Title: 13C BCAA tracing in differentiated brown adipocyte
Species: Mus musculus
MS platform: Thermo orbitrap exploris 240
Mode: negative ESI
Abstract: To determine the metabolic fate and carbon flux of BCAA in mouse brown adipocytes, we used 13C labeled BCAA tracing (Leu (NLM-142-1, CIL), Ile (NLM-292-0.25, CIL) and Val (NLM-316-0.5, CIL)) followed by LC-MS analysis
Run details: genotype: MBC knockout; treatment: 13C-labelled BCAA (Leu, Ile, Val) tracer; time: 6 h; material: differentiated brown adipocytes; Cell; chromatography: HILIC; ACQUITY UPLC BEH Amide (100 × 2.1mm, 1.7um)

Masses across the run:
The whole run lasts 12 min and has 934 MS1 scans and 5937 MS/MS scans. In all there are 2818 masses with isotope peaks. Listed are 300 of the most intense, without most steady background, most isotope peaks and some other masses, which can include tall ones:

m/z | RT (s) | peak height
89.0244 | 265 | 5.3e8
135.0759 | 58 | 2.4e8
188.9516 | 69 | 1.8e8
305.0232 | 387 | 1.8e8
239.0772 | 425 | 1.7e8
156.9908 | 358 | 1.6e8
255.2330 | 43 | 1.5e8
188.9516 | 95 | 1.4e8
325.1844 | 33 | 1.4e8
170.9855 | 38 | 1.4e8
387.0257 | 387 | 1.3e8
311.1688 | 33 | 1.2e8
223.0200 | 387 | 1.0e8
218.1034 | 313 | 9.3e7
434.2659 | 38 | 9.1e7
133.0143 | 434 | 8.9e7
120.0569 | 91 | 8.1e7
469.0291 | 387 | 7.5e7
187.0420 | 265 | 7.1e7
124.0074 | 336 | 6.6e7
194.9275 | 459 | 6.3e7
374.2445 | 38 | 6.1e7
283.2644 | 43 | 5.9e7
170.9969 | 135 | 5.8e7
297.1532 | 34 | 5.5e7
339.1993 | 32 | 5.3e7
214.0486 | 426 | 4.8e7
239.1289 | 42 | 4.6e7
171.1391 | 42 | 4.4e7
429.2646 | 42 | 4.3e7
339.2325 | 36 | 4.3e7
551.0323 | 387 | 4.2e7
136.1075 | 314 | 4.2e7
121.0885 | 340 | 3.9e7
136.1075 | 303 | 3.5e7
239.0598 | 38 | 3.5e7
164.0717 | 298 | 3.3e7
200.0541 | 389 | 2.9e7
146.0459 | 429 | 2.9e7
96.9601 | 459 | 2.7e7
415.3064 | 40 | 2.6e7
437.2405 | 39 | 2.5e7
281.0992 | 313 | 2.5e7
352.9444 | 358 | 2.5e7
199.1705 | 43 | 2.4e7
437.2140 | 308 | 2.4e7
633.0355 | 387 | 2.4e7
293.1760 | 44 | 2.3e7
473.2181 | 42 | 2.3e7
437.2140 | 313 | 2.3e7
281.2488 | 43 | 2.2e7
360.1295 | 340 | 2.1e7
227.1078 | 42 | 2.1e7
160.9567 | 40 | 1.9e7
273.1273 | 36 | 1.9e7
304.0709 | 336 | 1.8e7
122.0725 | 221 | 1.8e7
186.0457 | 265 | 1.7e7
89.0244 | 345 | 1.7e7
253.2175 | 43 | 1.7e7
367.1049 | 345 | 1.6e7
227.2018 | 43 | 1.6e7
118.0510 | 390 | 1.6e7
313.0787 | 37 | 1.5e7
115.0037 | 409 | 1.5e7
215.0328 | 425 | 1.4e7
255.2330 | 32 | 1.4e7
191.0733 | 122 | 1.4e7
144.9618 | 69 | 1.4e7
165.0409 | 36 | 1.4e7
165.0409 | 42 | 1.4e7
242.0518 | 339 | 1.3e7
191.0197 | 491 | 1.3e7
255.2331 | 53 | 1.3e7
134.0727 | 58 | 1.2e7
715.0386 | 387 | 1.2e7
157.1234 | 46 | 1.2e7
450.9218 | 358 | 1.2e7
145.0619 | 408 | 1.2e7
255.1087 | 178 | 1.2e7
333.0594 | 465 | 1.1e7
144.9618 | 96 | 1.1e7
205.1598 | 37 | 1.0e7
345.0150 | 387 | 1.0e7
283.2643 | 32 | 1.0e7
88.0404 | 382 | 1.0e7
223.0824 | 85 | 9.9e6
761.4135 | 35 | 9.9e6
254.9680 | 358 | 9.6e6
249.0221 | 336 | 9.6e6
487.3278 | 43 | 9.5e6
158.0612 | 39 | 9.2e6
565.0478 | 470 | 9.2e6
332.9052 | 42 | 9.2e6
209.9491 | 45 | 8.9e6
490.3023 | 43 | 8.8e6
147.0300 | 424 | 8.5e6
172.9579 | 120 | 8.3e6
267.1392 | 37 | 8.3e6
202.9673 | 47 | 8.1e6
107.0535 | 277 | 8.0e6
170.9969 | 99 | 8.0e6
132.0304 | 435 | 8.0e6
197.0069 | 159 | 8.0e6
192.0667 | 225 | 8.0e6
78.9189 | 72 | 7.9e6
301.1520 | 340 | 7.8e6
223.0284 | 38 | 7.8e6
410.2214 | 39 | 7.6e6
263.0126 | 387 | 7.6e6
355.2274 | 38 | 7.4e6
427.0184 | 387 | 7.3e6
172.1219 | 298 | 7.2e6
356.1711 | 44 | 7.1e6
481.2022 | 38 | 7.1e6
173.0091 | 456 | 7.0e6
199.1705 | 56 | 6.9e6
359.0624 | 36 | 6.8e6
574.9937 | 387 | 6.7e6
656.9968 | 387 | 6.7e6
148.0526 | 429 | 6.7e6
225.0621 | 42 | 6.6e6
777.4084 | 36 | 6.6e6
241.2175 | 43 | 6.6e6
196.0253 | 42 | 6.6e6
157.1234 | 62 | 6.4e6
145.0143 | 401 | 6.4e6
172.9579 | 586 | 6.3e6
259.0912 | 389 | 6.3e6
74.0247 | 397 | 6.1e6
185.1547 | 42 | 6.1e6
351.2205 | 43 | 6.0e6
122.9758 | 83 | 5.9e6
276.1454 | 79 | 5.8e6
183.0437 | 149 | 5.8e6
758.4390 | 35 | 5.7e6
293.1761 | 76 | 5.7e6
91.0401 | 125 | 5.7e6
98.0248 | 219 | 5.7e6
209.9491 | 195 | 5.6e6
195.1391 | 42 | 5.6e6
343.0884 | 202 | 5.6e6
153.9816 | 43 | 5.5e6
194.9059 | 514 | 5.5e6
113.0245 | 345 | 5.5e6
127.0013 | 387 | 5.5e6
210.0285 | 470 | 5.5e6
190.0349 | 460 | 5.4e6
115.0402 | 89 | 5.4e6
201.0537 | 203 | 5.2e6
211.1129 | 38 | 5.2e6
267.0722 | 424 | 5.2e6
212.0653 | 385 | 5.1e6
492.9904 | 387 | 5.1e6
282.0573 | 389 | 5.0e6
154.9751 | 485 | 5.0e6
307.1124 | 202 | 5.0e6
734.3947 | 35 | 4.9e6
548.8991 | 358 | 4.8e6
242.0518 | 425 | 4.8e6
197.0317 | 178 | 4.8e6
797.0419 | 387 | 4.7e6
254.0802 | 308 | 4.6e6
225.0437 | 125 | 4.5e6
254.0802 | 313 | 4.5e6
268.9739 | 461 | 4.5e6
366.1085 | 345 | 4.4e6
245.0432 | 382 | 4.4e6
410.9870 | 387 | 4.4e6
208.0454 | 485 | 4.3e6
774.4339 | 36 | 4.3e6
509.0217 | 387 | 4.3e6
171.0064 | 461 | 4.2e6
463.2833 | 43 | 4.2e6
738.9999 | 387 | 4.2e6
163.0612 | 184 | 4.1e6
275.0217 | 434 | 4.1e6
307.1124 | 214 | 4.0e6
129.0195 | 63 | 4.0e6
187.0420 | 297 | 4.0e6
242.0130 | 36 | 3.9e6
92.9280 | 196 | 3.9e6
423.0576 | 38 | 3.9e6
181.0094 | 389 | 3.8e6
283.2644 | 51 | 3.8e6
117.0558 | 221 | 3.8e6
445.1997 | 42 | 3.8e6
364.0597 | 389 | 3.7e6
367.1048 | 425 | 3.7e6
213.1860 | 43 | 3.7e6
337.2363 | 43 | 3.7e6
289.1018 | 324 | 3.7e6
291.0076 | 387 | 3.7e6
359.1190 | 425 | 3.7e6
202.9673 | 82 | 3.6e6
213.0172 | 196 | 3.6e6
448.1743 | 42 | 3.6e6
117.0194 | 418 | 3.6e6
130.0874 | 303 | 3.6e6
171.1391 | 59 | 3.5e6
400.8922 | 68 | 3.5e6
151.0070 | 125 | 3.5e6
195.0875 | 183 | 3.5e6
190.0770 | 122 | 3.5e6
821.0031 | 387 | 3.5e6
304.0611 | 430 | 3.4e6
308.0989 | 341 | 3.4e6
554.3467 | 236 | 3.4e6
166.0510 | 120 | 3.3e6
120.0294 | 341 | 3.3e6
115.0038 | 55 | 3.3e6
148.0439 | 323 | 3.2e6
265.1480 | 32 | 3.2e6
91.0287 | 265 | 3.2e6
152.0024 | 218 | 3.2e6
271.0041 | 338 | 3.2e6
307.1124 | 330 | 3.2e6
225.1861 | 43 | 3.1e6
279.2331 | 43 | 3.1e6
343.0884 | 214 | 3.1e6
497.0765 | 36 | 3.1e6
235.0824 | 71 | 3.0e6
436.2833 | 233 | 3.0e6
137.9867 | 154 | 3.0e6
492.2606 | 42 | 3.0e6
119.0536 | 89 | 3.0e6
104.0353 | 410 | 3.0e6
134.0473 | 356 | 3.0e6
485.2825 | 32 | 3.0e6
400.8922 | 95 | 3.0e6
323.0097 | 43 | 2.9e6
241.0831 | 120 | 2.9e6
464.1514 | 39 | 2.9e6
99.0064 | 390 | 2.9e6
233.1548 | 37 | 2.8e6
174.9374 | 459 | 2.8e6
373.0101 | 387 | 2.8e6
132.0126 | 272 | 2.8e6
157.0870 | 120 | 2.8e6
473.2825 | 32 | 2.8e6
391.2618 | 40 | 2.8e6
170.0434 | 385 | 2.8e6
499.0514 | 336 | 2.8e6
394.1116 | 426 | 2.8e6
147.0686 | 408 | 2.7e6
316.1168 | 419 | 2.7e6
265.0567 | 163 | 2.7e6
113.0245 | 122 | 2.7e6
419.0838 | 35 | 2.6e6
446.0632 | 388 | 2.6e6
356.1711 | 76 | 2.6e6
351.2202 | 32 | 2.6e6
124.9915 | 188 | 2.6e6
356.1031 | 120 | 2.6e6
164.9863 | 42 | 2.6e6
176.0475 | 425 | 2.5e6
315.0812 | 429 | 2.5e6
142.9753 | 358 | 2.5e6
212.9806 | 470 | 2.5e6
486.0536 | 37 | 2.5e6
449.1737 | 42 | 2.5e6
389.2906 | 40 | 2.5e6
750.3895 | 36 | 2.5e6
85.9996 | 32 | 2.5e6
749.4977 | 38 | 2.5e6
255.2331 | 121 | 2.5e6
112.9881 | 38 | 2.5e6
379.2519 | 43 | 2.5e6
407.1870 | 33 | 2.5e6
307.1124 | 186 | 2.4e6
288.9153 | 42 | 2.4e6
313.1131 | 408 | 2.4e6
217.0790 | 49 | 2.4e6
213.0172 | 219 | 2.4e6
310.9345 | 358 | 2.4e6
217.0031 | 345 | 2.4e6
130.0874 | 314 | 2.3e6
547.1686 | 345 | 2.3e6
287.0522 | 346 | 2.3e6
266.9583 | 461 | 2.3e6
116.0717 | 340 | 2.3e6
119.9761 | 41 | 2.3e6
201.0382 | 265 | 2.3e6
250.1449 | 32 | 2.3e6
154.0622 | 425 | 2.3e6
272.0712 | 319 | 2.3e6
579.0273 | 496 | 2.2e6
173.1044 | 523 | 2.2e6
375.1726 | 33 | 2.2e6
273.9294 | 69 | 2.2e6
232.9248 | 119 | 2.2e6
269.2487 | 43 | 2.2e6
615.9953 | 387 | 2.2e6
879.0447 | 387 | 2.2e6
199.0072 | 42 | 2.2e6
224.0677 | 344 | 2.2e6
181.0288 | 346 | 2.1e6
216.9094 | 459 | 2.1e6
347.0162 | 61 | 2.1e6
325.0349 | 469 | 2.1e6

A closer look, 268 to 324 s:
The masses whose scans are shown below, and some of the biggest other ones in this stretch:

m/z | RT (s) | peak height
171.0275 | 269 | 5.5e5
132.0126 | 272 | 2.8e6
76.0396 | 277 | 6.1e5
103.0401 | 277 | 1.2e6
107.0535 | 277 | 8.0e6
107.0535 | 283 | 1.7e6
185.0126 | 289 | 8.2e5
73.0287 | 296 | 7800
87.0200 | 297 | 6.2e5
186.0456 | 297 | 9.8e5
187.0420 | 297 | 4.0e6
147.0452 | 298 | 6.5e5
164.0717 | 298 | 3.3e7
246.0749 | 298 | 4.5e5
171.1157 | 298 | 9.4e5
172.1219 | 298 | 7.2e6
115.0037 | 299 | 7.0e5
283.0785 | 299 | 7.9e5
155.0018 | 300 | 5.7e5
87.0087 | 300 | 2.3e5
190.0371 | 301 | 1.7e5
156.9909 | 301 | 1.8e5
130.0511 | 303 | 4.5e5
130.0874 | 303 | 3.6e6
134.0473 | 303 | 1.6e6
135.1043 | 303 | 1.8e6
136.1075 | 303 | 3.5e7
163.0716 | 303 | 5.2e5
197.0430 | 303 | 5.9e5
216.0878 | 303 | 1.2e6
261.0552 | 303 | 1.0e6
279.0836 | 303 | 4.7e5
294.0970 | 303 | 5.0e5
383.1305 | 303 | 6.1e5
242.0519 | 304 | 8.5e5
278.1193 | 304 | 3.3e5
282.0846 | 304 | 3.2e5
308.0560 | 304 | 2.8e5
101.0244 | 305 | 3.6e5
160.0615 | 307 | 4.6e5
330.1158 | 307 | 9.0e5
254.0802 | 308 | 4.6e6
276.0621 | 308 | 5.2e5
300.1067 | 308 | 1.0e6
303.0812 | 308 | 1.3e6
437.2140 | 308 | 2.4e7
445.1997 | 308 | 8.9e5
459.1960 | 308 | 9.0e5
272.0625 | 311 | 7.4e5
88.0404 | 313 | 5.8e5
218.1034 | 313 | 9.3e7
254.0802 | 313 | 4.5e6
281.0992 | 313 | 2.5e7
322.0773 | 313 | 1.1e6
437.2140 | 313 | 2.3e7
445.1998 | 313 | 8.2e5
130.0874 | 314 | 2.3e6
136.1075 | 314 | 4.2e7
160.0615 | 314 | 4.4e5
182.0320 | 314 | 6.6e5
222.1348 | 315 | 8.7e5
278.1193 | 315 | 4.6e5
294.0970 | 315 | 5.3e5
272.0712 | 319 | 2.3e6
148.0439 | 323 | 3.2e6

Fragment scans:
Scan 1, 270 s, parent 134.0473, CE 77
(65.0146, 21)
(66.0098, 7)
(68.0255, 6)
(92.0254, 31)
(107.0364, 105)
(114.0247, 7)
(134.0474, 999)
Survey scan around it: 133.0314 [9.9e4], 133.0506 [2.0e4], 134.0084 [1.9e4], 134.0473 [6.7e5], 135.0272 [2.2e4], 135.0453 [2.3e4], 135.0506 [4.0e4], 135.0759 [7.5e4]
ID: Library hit: Adenine; C5H5N5; [M-H]-; Nc1ncnc2nc[nH]c12. No standard was run, so an isomer is possible. Class: Imidazopyrimidines.
Assigned peaks: 134.0474 precursor; 107.0364 C4H3N4- (loss of HCN); 92.0254 C4H2N3- (loss of CH2N2); 65.0146 C3HN2- (loss of C2H3N3)

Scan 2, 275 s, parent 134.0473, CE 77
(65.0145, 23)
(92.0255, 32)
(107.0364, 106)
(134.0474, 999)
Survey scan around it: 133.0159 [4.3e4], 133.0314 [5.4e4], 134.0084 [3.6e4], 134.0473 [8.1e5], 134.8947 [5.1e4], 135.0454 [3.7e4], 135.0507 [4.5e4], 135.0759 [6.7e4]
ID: Adenine, Nc1nc[nH]c2ncnc1-2; C5H5N5, [M-H]-. No standard was run. (p = 0.95).
Possible structures for C5H5N5 [M-H]- (probability): Adenine, Nc1nc[nH]c2ncnc1-2 95%; other 5%
Assigned peaks: 134.0474 precursor; 107.0364 C4H3N4- (loss of HCN); 92.0255 C4H2N3- (loss of CH2N2); 65.0145 C3HN2- (loss of C2H3N3)

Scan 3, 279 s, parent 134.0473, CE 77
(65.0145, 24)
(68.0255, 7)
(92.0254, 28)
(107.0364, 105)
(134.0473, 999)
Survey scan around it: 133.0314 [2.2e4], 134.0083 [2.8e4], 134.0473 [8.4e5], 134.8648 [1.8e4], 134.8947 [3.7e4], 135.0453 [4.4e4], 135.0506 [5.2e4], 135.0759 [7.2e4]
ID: Adenine, Nc1nc[nH]c2ncnc1-2; C5H5N5, [M-H]-. No standard was run. (p = 0.95).
Possible structures for C5H5N5 [M-H]- (probability): Adenine, Nc1nc[nH]c2ncnc1-2 95%; other 5%
Assigned peaks: 134.0473 precursor; 107.0364 C4H3N4- (loss of HCN); 92.0254 C4H2N3- (loss of CH2N2); 65.0145 C3HN2- (loss of C2H3N3)

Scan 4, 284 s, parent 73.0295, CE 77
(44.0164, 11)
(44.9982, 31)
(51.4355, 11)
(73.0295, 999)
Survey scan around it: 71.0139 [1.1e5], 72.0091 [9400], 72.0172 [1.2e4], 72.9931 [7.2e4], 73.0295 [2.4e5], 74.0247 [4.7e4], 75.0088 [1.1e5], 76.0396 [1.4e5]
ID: Ion formula C3H5O2-; adduct and structure open. This scan alone may not settle the call. (p = 0.98).
Possible structures for C3H6O2 [M-H]- (probability): propionate, CCC(=O)O 9%; Hydroxyacetone, CC(=O)CO 4%; other 87%
Assigned peaks: 73.0295 precursor; 44.9982 CHO2- (loss of C2H4)

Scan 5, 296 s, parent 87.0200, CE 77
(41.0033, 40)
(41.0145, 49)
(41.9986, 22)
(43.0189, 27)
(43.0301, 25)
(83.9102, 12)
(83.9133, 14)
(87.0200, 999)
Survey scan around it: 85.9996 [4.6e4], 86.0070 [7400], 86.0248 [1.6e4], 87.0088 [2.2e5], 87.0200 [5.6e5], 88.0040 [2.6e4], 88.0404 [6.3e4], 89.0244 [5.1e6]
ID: Ion formula C2H3N2O2-; adduct and structure open. (p = 0.99).
Assigned peaks: 87.0200 precursor; 41.9986 CNO- (loss of CH3NO)

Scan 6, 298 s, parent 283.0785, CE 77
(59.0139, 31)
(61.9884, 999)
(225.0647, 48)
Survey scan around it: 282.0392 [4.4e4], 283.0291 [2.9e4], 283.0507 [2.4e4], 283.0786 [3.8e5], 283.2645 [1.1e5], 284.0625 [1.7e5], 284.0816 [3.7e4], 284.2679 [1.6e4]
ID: Precursor ion composition C8H15N2O9-; no structure assigned.

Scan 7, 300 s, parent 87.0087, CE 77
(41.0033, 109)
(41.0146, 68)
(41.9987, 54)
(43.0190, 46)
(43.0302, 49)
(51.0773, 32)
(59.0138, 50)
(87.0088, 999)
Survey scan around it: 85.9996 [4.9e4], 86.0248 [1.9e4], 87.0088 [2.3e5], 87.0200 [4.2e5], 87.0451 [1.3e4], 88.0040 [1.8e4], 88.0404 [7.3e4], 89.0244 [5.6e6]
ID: Ion formula C3H3O3-; adduct and structure open. (p = 0.95).
Assigned peaks: 87.0088 precursor; 59.0138 C2H3O2- (loss of CO); 43.0190 C2H3O- (loss of CO2); 41.0033 C2HO- (loss of CH2O2)

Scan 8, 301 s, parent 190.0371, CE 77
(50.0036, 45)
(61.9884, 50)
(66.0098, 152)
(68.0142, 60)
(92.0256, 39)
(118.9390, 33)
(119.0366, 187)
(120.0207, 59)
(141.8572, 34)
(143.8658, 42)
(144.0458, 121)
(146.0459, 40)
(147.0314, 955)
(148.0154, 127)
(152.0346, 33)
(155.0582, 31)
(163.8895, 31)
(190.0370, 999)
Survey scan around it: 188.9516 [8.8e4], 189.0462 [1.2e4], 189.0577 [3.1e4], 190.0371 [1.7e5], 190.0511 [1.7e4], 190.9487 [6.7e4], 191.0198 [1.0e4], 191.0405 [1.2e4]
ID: Ion formula C7H4N5O2-; adduct and structure open. (p = 1.00). Class: Pteridines and derivatives.
Assigned peaks: 190.0370 precursor; 119.0366 C5H3N4- (loss of C2HNO2); 92.0256 C4H2N3- (loss of C3H2N2O2); 68.0142 C3H2NO-; 50.0036 C3N-

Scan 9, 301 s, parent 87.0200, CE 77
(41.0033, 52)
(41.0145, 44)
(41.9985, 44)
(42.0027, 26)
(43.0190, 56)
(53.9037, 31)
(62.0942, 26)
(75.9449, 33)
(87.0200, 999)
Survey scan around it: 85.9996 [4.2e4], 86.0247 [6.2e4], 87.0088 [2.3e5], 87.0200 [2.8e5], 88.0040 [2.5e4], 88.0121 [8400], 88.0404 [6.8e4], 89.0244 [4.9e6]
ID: Ion formula C2H3N2O2-; adduct and structure open.

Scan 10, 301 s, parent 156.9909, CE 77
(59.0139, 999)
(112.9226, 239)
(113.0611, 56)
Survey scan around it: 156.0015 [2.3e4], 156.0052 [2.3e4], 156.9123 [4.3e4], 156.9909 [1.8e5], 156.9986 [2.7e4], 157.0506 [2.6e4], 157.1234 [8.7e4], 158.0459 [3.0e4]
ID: Losses from the precursor: H3PO4 to 59.0139. Small ions: 59.0139 C2H3O2-. The spectrum may be mixed.

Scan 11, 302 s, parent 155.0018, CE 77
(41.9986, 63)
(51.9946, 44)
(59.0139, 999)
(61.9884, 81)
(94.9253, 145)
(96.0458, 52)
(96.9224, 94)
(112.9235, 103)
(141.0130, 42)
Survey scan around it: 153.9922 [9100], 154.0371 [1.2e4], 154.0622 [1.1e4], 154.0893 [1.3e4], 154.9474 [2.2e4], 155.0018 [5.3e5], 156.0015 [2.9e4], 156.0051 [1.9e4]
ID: Ion formula probably C3H7O5S-. This scan alone may not settle the call. (p = 0.87).
Assigned peaks: 59.0139 C2H3O2- (loss of CH4O3S)

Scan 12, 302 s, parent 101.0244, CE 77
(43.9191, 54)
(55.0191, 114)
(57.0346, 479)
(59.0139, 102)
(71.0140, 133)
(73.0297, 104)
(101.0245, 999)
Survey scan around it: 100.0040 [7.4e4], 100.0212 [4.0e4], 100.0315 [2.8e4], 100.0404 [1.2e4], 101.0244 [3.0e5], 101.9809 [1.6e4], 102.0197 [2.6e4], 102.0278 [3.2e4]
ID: Ion formula C4H5O3-; adduct and structure open. (p = 1.00).
Assigned peaks: 101.0245 precursor; 73.0297 C3H5O2- (loss of CO); 71.0140 C3H3O2- (loss of CH2O); 59.0139 C2H3O2- (loss of C2H2O); 57.0346 C3H5O- (loss of CO2); 55.0191 C3H3O- (loss of CH2O2)

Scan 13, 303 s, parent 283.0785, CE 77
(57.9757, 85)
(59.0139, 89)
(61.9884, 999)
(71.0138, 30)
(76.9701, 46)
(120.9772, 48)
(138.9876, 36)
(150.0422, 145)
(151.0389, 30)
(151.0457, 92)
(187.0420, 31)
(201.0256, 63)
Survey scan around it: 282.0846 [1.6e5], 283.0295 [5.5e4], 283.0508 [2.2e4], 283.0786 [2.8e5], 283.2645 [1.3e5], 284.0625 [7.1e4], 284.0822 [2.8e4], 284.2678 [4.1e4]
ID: Small ions: 59.0139 C2H3O2-. Formula candidates: C8H15N2O9- 0.45.

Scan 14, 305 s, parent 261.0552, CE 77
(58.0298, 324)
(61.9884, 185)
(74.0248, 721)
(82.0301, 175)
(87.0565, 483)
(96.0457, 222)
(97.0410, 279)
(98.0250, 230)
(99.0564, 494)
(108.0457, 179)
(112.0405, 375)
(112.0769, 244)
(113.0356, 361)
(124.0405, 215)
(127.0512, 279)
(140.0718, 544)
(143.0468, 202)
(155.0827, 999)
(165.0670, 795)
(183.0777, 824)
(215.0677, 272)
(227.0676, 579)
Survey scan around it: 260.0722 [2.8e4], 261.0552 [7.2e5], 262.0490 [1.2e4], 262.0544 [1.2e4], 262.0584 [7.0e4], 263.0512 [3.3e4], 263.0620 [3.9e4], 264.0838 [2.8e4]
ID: Ion formula C9H13N2O5S-; adduct and structure open. (p = 1.00). Class: Carboxylic acids and derivatives.
Assigned peaks: 227.0676 C9H11N2O5- (loss of H2S); 215.0677 C8H11N2O5- (loss of CH2S); 183.0777 C8H11N2O3- (loss of CH2O2S); 165.0670 C8H9N2O2- (loss of CH4O3S); 155.0827 C7H11N2O2-; 143.0468 C5H7N2O3-; 140.0718 C7H10NO2-; 127.0512 C5H7N2O2-; 124.0405 C6H6NO2-; 113.0356 C4H5N2O2-; 112.0769 C6H10NO-; 112.0405 C5H6NO2-; 108.0457 C6H6NO-; 99.0564 C4H7N2O-; 98.0250 C4H4NO2-; 97.0410 C4H5N2O-; 96.0457 C5H6NO-; 87.0565 C3H7N2O-; 82.0301 C4H4NO-; 74.0248 C2H4NO2-; 58.0298 C2H4NO-

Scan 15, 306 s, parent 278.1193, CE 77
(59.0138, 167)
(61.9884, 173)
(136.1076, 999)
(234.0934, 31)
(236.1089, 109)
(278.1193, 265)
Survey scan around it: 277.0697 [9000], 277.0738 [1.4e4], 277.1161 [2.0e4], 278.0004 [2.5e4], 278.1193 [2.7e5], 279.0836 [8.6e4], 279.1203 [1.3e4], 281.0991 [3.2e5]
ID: Losses from the precursor: C2H2O to 236.1089. Small ions: 59.0138 C2H3O2-.

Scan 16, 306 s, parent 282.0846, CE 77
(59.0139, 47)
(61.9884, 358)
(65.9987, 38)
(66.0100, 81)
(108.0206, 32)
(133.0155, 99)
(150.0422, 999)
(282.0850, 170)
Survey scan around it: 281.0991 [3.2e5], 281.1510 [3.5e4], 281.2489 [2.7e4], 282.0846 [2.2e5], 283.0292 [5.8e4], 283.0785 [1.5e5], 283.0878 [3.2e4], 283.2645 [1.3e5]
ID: Ion formula C10H12N5O5-; adduct and structure open. (p = 0.99).
Assigned peaks: 282.0850 precursor; 150.0422 C5H4N5O-; 59.0139 C2H3O2-

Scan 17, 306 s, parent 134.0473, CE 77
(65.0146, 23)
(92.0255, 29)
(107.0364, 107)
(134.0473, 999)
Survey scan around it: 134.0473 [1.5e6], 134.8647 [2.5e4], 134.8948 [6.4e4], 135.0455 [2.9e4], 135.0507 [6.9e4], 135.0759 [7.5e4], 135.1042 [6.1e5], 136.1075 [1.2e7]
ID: Adenine, Nc1nc[nH]c2ncnc1-2; C5H5N5, [M-H]-. No standard was run. (p = 0.95).
Possible structures for C5H5N5 [M-H]- (probability): Adenine, Nc1nc[nH]c2ncnc1-2 95%; other 5%
Assigned peaks: 134.0473 precursor; 107.0364 C4H3N4- (loss of HCN); 92.0255 C4H2N3- (loss of CH2N2); 65.0146 C3HN2- (loss of C2H3N3)

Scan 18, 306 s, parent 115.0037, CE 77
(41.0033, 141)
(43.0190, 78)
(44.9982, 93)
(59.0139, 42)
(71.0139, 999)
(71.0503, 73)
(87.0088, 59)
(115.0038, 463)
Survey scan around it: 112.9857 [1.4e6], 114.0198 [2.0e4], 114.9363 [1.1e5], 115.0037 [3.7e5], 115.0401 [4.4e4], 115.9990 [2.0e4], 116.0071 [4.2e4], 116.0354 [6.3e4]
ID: Tentatively Fumaric acid, O=C(O)C=CC(=O)O (C4H4O4, [M-H]-). (p = 0.66).
Possible structures for C4H4O4 [M-H]- (probability): Fumaric acid, O=C(O)C=CC(=O)O 66%; 2-formyl-3-hydroxyprop-2-enoic acid, O=CC(=CO)C(=O)O 3%; O=CC=C(O)C(=O)O (in silico) 3%; other 28%
Assigned peaks: 115.0038 precursor; 87.0088 C3H3O3- (loss of CO); 71.0139 C3H3O2- (loss of CO2); 59.0139 C2H3O2- (loss of C2O2); 44.9982 CHO2- (loss of C3H2O2); 43.0190 C2H3O- (loss of C2O3); 41.0033 C2HO- (loss of C2H2O3)

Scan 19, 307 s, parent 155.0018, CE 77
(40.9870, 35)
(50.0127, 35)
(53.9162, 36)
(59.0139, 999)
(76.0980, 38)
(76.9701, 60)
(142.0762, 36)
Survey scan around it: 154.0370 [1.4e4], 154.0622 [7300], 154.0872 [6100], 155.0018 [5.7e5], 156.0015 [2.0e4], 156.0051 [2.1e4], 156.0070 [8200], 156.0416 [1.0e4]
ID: Ion formula probably C3H7O5S-. (p = 0.51).
Assigned peaks: 76.9701 CHO2S- (loss of C2H6O3); 59.0139 C2H3O2- (loss of CH4O3S)

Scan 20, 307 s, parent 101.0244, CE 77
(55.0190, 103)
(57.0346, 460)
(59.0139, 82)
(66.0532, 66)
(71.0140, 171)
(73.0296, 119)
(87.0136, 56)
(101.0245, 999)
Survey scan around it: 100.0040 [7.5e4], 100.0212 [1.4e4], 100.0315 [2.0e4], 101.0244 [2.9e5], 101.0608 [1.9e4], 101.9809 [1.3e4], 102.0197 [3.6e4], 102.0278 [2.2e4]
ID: Ion formula C4H5O3-; adduct and structure open. (p = 1.00).
Assigned peaks: 101.0245 precursor; 73.0296 C3H5O2- (loss of CO); 71.0140 C3H3O2- (loss of CH2O); 59.0139 C2H3O2- (loss of C2H2O); 57.0346 C3H5O- (loss of CO2); 55.0190 C3H3O- (loss of CH2O2)

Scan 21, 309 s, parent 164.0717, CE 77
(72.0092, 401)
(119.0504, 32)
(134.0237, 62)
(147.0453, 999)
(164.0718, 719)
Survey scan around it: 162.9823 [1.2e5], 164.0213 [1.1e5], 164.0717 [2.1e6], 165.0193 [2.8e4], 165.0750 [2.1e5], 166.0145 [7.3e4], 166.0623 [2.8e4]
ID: Phenylalanine, NC(Cc1ccccc1)C(=O)O; C9H11NO2, [M-H]-. No standard was run. (p = 0.97). Class: Carboxylic acids and derivatives.
Possible structures for C9H11NO2 [M-H]- (probability): Phenylalanine, NC(Cc1ccccc1)C(=O)O 97%; other 3%
Assigned peaks: 164.0718 precursor; 147.0453 C9H7O2- (loss of NH3); 72.0092 C2H2NO2- (loss of C7H8)

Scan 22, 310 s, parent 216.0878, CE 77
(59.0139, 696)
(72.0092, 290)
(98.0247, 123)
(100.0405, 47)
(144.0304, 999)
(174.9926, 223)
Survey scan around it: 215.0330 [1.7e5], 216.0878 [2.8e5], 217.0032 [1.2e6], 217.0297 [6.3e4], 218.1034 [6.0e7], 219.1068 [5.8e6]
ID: Likely formula C9H15NO5 ([M-H]-, ion C9H14NO5-). (p = 0.94).
Assigned peaks: 144.0304 C5H6NO4- (loss of C4H8O); 100.0405 C4H6NO2-; 98.0247 C4H4NO2-; 72.0092 C2H2NO2-; 59.0139 C2H3O2-

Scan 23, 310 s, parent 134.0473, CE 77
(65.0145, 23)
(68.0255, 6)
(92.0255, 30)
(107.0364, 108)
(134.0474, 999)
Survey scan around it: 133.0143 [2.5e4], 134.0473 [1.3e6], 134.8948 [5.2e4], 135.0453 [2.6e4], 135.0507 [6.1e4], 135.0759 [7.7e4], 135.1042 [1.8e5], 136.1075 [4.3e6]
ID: Ion formula C5H4N5-; adduct and structure open. (p = 1.00).
Assigned peaks: 134.0474 precursor; 107.0364 C4H3N4- (loss of HCN); 92.0255 C4H2N3- (loss of CH2N2); 65.0145 C3HN2- (loss of C2H3N3)

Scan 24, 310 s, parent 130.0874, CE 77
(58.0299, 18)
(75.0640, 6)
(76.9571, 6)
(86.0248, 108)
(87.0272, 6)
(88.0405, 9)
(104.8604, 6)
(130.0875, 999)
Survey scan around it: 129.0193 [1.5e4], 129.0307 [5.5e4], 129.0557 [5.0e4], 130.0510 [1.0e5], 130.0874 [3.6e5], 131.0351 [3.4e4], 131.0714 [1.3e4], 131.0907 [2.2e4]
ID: Likely formula C6H13NO2 ([M-H]-, ion C6H12NO2-). (p = 0.97). Class: Carboxylic acids and derivatives.
Assigned peaks: 130.0875 precursor; 88.0405 C3H6NO2- (loss of C3H6); 86.0248 C3H4NO2- (loss of C3H8); 58.0299 C2H4NO- (loss of C4H8O)

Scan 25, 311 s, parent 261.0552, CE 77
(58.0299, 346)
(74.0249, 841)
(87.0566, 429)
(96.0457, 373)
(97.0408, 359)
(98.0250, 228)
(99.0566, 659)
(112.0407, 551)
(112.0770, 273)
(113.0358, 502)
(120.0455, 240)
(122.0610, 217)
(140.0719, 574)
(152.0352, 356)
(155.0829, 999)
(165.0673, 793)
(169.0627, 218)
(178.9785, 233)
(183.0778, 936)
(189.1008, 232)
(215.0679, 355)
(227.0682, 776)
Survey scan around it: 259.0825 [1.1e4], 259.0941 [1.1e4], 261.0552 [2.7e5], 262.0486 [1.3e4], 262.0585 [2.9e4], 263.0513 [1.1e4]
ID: Likely formula C9H14N2O5S ([M-H]-, ion C9H13N2O5S-). (p = 0.96). Class: Carboxylic acids and derivatives.
Possible structures for C9H14N2O5S [M-H]- (probability): O=CCCC(=O)NC(CS)C(=O)NCC(=O)O (in silico) 18%; other 82%
Assigned peaks: 227.0682 C9H11N2O5- (loss of H2S); 215.0679 C8H11N2O5- (loss of CH2S); 183.0778 C8H11N2O3- (loss of CH2O2S); 169.0627 C7H9N2O3- (loss of C2H4O2S); 165.0673 C8H9N2O2- (loss of CH4O3S); 155.0829 C7H11N2O2-; 152.0352 C7H6NO3-; 140.0719 C7H10NO2-; 122.0610 C7H8NO-; 120.0455 C7H6NO-; 113.0358 C4H5N2O2-; 112.0770 C6H10NO-; 112.0407 C5H6NO2-; 99.0566 C4H7N2O-; 98.0250 C4H4NO2-; 97.0408 C4H5N2O-; 96.0457 C5H6NO-; 87.0566 C3H7N2O-; 74.0249 C2H4NO2-; 58.0299 C2H4NO-

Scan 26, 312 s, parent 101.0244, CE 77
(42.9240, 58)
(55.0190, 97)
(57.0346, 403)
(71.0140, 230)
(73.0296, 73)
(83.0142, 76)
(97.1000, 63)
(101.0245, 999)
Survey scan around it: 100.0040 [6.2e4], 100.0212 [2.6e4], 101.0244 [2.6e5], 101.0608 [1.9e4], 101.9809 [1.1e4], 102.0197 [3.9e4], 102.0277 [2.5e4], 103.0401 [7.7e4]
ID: Ion formula C4H5O3-; adduct and structure open. (p = 1.00).
Assigned peaks: 101.0245 precursor; 83.0142 C4H3O2- (loss of H2O); 73.0296 C3H5O2- (loss of CO); 71.0140 C3H3O2- (loss of CH2O); 57.0346 C3H5O- (loss of CO2); 55.0190 C3H3O- (loss of CH2O2)

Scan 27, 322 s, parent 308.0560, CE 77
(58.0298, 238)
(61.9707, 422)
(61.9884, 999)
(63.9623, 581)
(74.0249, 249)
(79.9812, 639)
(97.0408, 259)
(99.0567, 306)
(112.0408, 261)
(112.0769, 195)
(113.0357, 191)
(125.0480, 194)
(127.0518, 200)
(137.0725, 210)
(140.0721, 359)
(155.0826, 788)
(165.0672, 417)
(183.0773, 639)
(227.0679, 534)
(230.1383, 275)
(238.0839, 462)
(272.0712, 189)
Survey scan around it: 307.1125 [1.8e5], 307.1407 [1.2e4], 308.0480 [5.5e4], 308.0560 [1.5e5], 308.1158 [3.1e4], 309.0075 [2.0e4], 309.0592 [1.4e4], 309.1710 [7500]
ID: Formula candidates: C9H14N3O7S- 0.81. Assuming C9H14N3O7S-: fragment formulas: 227.0679 C9H11N2O5-, 183.0773 C8H11N2O3-, 165.0672 C8H9N2O2-, 155.0826 C7H11N2O2-, 140.0721 C7H10NO2-, 137.0725 C7H9N2O-, 127.0518 C5H7N2O2-, 113.0357 C4H5N2O2-, 112.0769 C6H10NO-, 112.0408 C5H6NO2-, 99.0567 C4H7N2O-, 97.0408 C4H5N2O-, 74.0249 C2H4NO2-, 58.0298 C2H4NO-.

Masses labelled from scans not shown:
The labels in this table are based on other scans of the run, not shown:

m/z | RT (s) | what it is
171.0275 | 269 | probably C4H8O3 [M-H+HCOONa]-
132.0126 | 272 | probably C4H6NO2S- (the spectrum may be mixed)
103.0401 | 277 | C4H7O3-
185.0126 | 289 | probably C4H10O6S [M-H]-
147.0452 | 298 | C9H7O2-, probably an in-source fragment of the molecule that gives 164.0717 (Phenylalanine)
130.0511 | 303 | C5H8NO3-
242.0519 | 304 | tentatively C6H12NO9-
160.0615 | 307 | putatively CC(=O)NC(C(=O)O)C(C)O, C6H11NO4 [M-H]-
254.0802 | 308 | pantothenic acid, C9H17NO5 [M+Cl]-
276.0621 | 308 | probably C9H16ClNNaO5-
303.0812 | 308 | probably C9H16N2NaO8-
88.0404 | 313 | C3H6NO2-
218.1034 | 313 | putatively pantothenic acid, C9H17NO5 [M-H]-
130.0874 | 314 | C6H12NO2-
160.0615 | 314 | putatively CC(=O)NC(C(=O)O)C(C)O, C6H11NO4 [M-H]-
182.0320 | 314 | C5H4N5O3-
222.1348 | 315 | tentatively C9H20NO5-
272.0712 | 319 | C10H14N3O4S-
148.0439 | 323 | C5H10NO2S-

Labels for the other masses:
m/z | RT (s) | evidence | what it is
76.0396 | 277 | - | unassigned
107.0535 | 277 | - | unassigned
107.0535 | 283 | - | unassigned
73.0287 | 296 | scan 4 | probably C3H5O2-
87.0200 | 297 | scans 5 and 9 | C2H3N2O2-
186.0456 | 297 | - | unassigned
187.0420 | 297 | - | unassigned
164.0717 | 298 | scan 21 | Phenylalanine, C9H11NO2 [M-H]-
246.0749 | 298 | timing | probably [M-H+CH3COONa]- of the molecule that gives 164.0717 (Phenylalanine)
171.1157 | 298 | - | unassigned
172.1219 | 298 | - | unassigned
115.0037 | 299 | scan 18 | tentatively Fumaric acid, C4H4O4 [M-H]-
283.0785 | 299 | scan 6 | C8H15N2O9-
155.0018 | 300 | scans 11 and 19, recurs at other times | tentatively C3H7O5S- (perhaps background, or a peak's tail)
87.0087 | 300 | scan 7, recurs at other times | C3H3O3- (perhaps background, or a peak's tail)
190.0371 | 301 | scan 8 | C7H4N5O2-
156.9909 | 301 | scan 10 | unassigned
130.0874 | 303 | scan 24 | probably C6H13NO2 [M-H]-
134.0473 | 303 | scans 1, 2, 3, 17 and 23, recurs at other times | putatively Adenine, C5H5N5 [M-H]- (perhaps background, or a peak's tail)
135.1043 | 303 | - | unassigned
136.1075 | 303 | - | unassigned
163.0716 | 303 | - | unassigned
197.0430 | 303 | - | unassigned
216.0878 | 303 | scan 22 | probably C9H15NO5 [M-H]-
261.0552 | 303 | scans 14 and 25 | probably C9H14N2O5S [M-H]-
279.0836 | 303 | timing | probably [M+NO3]- of the molecule that gives 216.0878 (C9H15NO5)
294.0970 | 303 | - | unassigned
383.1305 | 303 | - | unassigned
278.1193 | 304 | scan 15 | unassigned
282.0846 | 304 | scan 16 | C10H12N5O5-
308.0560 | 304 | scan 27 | unassigned
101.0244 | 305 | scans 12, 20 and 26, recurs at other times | C4H5O3- (perhaps background, or a peak's tail)
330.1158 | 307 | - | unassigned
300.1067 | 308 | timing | probably [M-H+CH3COONa]- of the molecule that gives 254.0802 (pantothenic acid)
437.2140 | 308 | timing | probably [2M-H]- of the molecule that gives 254.0802 (pantothenic acid)
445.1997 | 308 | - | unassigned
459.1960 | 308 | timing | probably [2M+Na-2H]- of the molecule that gives 254.0802 (pantothenic acid)
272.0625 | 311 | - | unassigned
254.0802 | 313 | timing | probably [M+Cl]- of the molecule that gives 218.1034 (putatively pantothenic acid)
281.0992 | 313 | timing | probably [M+NO3]- of the molecule that gives 218.1034 (putatively pantothenic acid)
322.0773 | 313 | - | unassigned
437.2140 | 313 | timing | probably [2M-H]- of the molecule that gives 218.1034 (putatively pantothenic acid)
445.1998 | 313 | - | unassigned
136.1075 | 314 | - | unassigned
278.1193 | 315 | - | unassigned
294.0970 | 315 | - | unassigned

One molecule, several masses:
- At 298 s, 3 masses probably come from one molecule, Phenylalanine (C9H11NO2): 164.0717 [M-H]-, 246.0749 [M-H+CH3COONa]- and 147.0452 fragment.
- At 303 s, 2 masses probably come from one molecule, C9H15NO5: 216.0878 [M-H]- and 279.0836 [M+NO3]-.
- At 308 s, 4 masses probably come from one molecule, pantothenic acid (C9H17NO5): 254.0802 [M+Cl]-, 300.1067 [M-H+CH3COONa]-, 437.2140 [2M-H]- and 459.1960 [2M+Na-2H]-.
- At 313 s, 4 masses probably come from one molecule, putatively pantothenic acid (C9H17NO5): 218.1034 [M-H]-, 254.0802 [M+Cl]-, 281.0992 [M+NO3]- and 437.2140 [2M-H]-.